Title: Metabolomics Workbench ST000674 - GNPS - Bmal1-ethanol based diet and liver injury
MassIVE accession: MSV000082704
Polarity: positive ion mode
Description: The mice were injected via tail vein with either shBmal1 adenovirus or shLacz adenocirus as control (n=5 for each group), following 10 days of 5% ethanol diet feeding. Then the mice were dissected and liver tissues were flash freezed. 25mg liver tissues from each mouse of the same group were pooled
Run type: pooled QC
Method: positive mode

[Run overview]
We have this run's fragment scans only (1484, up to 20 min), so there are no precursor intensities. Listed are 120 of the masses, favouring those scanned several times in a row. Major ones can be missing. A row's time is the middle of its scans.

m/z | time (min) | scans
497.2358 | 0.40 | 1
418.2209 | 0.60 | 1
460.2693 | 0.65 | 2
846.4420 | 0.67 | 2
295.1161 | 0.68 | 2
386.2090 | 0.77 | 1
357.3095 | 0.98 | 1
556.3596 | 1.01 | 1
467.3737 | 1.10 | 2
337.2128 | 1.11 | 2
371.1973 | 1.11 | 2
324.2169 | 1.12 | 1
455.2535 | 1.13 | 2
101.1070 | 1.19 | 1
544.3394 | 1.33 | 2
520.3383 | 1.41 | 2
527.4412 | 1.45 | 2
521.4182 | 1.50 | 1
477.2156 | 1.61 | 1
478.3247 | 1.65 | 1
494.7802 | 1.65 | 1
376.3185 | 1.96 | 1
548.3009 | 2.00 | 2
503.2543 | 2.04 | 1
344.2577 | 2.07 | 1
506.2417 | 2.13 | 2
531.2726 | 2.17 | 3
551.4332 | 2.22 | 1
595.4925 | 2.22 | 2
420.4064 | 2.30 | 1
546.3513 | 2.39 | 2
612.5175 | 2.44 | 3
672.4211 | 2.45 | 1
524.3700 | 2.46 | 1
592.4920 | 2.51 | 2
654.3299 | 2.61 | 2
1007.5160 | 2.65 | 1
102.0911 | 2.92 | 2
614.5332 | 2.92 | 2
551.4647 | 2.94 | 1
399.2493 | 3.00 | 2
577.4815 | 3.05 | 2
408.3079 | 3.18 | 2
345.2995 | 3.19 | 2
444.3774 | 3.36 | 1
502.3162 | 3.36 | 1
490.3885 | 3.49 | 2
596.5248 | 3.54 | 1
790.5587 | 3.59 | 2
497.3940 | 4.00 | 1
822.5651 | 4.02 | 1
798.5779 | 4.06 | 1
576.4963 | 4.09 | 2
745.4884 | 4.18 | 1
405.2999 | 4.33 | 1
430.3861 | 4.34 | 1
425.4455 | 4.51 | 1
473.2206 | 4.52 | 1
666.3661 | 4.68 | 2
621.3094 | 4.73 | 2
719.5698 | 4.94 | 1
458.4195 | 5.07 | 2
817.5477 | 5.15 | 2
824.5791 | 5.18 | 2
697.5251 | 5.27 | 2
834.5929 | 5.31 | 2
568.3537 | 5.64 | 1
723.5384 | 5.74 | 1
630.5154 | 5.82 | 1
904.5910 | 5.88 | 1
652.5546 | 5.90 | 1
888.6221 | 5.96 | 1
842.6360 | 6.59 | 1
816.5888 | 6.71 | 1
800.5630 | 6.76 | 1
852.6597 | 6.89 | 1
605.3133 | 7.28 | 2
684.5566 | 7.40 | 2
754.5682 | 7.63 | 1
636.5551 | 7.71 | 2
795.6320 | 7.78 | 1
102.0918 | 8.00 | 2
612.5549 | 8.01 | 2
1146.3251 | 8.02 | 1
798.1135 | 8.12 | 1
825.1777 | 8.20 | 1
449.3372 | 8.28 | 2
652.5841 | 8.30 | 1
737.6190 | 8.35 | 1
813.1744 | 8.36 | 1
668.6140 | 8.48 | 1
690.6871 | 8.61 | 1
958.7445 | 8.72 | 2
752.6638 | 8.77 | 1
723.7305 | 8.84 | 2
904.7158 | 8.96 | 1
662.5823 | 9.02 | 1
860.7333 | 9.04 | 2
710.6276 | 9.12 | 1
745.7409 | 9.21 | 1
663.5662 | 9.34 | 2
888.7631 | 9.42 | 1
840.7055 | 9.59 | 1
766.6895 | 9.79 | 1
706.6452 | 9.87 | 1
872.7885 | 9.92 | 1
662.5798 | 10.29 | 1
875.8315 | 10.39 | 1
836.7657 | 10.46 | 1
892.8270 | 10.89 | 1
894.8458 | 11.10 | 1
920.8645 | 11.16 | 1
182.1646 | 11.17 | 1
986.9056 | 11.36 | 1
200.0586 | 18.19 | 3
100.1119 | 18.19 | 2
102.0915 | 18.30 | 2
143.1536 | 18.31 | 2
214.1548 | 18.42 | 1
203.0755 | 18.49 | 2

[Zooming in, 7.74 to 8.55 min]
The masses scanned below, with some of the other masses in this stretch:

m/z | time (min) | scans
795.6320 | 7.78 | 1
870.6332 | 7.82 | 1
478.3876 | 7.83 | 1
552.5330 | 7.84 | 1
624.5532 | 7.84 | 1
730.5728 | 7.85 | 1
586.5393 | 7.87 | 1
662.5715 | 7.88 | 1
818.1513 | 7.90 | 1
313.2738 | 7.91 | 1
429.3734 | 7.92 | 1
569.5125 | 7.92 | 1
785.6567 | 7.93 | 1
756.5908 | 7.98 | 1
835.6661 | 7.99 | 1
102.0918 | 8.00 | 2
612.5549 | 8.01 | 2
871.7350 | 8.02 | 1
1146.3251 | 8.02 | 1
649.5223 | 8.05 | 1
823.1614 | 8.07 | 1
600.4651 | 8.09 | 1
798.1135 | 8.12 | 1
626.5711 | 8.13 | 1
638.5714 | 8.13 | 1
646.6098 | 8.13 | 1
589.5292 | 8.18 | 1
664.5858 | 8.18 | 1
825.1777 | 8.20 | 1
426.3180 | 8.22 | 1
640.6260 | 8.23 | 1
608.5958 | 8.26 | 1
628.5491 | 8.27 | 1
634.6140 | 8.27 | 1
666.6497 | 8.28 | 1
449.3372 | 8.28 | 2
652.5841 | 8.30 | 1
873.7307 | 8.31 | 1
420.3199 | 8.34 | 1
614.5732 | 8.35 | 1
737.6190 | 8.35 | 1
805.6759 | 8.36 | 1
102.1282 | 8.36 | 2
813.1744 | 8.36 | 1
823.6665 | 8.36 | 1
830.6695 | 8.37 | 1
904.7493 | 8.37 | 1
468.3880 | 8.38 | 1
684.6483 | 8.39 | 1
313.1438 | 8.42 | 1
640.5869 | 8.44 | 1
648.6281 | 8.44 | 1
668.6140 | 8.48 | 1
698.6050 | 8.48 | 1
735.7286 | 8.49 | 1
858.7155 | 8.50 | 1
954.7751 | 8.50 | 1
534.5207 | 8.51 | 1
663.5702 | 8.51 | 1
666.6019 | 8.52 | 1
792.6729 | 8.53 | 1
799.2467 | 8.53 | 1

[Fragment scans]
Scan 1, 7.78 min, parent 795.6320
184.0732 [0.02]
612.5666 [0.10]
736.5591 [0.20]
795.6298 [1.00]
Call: C44H89N2NaO6P+; most likely C44H89N2O6P as [M+Na]+. No structure assigned. (p = 0.95)

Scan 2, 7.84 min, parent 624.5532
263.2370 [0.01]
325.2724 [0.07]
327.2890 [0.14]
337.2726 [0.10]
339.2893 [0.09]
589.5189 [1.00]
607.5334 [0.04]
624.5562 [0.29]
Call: Tentative composition C38H74NO5+.

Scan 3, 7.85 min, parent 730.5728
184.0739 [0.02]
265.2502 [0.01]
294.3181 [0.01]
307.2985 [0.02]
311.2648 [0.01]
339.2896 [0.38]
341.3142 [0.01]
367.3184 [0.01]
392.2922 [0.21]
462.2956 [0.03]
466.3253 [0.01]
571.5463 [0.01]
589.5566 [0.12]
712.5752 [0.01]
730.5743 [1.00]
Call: The ion is C41H81NO7P+. (p = 1.00)

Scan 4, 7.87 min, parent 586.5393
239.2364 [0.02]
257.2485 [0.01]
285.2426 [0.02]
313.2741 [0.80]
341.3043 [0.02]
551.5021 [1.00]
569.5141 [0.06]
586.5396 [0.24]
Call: Lipid: DG 16:0_16:0 (C35H68O5, [M+NH4]+).

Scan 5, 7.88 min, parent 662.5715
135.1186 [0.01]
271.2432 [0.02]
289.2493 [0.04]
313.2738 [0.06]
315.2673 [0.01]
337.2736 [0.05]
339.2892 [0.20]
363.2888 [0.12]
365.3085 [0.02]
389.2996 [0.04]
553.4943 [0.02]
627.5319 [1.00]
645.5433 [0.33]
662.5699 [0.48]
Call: C41H76NO5+; most likely C41H72O5 as [M+NH4]+. No structure assigned. (p = 0.99) Likely class: Glycerolipids.

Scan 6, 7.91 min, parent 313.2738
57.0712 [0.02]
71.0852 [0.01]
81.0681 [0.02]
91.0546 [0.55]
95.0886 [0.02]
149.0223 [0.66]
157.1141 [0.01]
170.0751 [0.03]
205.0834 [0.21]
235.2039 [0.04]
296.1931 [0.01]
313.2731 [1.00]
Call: Tentative composition C19H37O3+. Possibly formed in the source.

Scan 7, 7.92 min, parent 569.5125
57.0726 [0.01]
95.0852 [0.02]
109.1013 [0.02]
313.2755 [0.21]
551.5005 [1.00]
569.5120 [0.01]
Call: Elutes with scan 4, and together they fit one molecule, C35H68O5, as [M+NH4]+ there and [M+H]+ here. So this ion is probably C35H69O5+.

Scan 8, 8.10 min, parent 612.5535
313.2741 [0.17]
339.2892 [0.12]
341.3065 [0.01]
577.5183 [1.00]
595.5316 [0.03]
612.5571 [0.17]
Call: C37H74NO5+; most likely C37H70O5 as [M+NH4]+. No structure assigned. (p = 0.97)

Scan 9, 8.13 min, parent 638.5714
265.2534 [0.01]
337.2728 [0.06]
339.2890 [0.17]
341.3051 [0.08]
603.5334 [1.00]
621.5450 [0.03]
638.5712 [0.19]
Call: C39H76NO5+; most likely C39H72O5 as [M+NH4]+. No structure assigned. (p = 0.97)

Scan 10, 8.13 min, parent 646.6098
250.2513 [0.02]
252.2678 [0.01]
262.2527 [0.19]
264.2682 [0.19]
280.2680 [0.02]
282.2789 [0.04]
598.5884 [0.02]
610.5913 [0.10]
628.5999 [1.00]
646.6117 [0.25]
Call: C42H80NO3+; most likely C42H79NO3 as [M+H]+. No structure assigned. (p = 0.99) Likely class: Sphingolipids.

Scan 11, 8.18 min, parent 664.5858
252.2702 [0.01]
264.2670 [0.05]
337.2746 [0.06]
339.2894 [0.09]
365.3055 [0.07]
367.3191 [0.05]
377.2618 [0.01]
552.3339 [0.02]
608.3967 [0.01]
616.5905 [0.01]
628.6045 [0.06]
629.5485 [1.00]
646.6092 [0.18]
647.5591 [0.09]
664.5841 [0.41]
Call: Tentative composition C41H78NO5+.

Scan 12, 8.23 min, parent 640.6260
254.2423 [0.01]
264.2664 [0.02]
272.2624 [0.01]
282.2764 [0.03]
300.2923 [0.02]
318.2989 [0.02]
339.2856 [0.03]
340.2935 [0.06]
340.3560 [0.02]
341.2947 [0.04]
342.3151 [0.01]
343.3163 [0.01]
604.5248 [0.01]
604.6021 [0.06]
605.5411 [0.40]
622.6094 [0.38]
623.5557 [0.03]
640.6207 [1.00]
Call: The ion is C40H82NO4+.

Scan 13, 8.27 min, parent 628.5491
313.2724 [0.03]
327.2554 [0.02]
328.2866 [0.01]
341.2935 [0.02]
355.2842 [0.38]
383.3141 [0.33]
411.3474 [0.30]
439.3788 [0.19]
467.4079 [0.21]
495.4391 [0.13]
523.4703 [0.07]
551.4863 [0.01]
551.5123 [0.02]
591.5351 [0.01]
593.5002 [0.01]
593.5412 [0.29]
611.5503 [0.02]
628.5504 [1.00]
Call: Level 3: TG 34:0 | C37H70O6 | [M+NH4]+. Sum composition; the individual chains are not resolved.

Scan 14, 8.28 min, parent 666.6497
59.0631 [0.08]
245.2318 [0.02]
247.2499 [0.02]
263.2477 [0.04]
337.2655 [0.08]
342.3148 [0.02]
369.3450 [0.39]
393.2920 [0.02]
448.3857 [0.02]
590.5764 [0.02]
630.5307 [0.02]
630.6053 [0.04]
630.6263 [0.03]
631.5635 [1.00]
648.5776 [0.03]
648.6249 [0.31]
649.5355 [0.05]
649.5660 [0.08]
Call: Likely inorganic or metal-containing ion. (p = 0.80)

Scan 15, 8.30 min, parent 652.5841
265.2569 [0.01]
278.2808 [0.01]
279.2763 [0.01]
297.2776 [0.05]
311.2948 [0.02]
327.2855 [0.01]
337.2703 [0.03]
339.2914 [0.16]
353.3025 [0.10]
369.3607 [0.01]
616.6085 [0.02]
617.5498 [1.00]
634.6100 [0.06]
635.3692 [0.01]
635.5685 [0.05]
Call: C40H78NO5+; most likely C40H74O5 as [M+NH4]+. No structure assigned. (p = 0.98)

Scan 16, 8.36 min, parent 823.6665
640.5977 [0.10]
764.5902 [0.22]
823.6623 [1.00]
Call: Lipid SM 41:1;O2 (C46H93N2O6P, [M+Na]+); chains and positions are not fixed. (p = 0.95)

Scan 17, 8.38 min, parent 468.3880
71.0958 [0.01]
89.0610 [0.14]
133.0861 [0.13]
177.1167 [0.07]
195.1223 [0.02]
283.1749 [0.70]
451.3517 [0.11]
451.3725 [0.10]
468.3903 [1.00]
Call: C24H54NO7+; most likely C24H50O7 as [M+NH4]+. No structure assigned. (p = 0.96). Likely class: Organooxygen compounds.
Candidates for C24H50O7 [M+NH4]+, with the chance of each:
- Hexaethylene glycol monododecyl ether, CCCCCCCCCCCCOCCOCCOCCOCCOCCOCCO (0.19)
- CCCCCCCCCCC(C)OCCOCCOCCOCCOCCOCCO (in silico) (0.08)
- other (0.73)

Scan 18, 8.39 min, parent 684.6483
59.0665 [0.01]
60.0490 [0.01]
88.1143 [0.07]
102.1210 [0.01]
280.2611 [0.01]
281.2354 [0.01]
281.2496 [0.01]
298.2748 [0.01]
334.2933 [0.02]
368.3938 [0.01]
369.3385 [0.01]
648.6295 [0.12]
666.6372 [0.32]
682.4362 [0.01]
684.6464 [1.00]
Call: Tentatively the lipid Cer 42:0;O4 (C42H85NO5, [M+H]+). (p = 0.56)

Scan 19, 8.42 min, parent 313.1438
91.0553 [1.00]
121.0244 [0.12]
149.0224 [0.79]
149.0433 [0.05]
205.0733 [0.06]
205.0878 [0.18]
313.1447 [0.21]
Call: Tentative composition C19H21O4+. A better scan would help confirm this.

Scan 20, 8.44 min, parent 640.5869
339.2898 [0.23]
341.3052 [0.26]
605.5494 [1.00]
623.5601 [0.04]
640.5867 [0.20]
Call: C39H78NO5+; most likely C39H74O5 as [M+NH4]+. No structure assigned. (p = 1.00) Likely class: Glycerolipids.

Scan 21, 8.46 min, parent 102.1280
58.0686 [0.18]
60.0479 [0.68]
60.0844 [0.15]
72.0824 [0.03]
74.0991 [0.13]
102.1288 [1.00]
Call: Tentative composition C6H16N+. Some main peaks are unassigned, so the spectrum may be mixed.

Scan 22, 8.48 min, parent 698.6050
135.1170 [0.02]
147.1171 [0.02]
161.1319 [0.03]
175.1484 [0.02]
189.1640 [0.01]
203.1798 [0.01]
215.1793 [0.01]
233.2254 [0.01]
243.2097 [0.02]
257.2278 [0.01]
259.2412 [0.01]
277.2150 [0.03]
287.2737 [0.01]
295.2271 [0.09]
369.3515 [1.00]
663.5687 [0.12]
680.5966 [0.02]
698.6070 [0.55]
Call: C45H80NO4+; most likely C45H76O4 as [M+NH4]+. No structure assigned. (p = 0.99) Likely class: Steroids and steroid derivatives.

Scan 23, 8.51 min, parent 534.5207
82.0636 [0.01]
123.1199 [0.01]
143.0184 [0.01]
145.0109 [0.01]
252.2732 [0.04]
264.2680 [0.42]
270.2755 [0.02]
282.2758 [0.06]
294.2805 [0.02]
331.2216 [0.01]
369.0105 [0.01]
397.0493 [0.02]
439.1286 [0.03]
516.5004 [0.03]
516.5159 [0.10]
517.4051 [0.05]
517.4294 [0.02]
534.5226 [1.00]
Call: The fragments point to ceramide: Cer 18:1;O2/17:0, C35H69NO3, [M+H-H2O]+. Double-bond positions are not determined.

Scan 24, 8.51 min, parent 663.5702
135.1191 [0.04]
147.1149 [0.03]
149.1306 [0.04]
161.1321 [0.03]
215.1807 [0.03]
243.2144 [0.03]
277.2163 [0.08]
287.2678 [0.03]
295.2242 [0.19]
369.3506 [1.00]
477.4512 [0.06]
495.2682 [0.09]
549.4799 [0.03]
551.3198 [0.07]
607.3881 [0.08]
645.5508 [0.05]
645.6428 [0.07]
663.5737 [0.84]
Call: Elutes with scan 22, and the two masses fit one molecule, C45H76O4, as [M+NH4]+ there and [M+H-H2O]+ here. The ion is then C45H75O3+.

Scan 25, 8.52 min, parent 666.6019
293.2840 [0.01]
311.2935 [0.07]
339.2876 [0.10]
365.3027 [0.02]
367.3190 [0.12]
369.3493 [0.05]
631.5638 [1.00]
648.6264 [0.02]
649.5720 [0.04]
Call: C41H80NO5+; most likely C41H76O5 as [M+NH4]+. No structure assigned. (p = 0.99)

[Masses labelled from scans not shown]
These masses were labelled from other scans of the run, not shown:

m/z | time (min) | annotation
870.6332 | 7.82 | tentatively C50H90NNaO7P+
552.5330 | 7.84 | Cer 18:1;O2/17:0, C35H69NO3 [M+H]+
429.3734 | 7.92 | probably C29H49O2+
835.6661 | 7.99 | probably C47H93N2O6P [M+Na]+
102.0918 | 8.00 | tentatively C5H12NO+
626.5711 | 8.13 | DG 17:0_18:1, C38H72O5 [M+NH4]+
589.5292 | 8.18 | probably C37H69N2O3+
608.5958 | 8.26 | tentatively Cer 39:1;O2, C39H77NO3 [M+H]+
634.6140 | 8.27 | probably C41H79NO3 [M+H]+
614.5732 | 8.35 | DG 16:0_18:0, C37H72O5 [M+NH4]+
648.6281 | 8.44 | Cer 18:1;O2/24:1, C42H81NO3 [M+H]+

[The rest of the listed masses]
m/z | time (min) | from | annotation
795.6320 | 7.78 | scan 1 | probably C44H89N2O6P [M+Na]+
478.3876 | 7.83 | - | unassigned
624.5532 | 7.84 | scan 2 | tentatively C38H74NO5+
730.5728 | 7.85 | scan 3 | C41H81NO7P+
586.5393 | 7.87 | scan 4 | DG 16:0_16:0, C35H68O5 [M+NH4]+
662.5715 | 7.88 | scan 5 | probably C41H72O5 [M+NH4]+
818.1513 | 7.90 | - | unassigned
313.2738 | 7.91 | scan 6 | tentatively C19H37O3+
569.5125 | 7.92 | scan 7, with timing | probably [M+H]+ of the molecule that gives 586.5393 (DG 16:0_16:0)
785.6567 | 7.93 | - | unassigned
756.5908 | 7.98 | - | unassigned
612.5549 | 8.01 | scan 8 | probably C37H70O5 [M+NH4]+
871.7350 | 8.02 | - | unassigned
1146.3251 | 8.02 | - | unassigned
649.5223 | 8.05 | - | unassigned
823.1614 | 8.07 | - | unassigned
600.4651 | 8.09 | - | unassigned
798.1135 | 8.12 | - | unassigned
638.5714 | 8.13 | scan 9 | probably C39H72O5 [M+NH4]+
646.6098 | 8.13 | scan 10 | probably C42H79NO3 [M+H]+
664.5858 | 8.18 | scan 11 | tentatively C41H78NO5+
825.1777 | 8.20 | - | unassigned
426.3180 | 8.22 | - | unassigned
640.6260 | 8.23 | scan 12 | probably C40H82NO4+
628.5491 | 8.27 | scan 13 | TG 34:0, C37H70O6 [M+NH4]+
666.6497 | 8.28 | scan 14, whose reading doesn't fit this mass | unassigned
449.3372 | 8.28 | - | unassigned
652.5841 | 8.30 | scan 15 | probably C40H74O5 [M+NH4]+
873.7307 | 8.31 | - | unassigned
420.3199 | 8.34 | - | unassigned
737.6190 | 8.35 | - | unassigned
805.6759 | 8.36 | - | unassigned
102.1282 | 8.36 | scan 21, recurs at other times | tentatively C6H16N+ (the spectrum may be mixed) (perhaps background, or a peak's tail)
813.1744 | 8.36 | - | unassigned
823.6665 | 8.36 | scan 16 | SM 41:1;O2, C46H93N2O6P [M+Na]+
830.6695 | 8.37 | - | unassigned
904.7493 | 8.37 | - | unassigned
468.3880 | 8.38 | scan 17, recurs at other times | probably C24H50O7 [M+NH4]+ (perhaps background, or a peak's tail)
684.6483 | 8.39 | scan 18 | tentatively Cer 42:0;O4, C42H85NO5 [M+H]+
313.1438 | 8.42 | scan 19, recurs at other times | tentatively C19H21O4+ (perhaps background, or a peak's tail)
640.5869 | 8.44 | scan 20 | probably C39H74O5 [M+NH4]+
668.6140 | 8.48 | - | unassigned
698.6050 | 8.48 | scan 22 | probably C45H76O4 [M+NH4]+
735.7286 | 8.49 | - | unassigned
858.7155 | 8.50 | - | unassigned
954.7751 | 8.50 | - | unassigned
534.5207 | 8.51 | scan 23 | Cer 18:1;O2/17:0, C35H69NO3 [M+H-H2O]+
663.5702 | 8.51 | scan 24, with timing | probably [M+H-H2O]+ of the molecule that gives 698.6050 (C45H76O4)
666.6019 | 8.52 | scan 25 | probably C41H76O5 [M+NH4]+
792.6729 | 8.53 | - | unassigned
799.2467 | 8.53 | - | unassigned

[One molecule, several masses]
- At 7.87 min, 2 masses probably come from one molecule, DG 16:0_16:0 (C35H68O5): 586.5393 [M+NH4]+ and 569.5125 [M+H]+.
- At 8.48 min, 2 masses probably come from one molecule, C45H76O4: 698.6050 [M+NH4]+ and 663.5702 [M+H-H2O]+.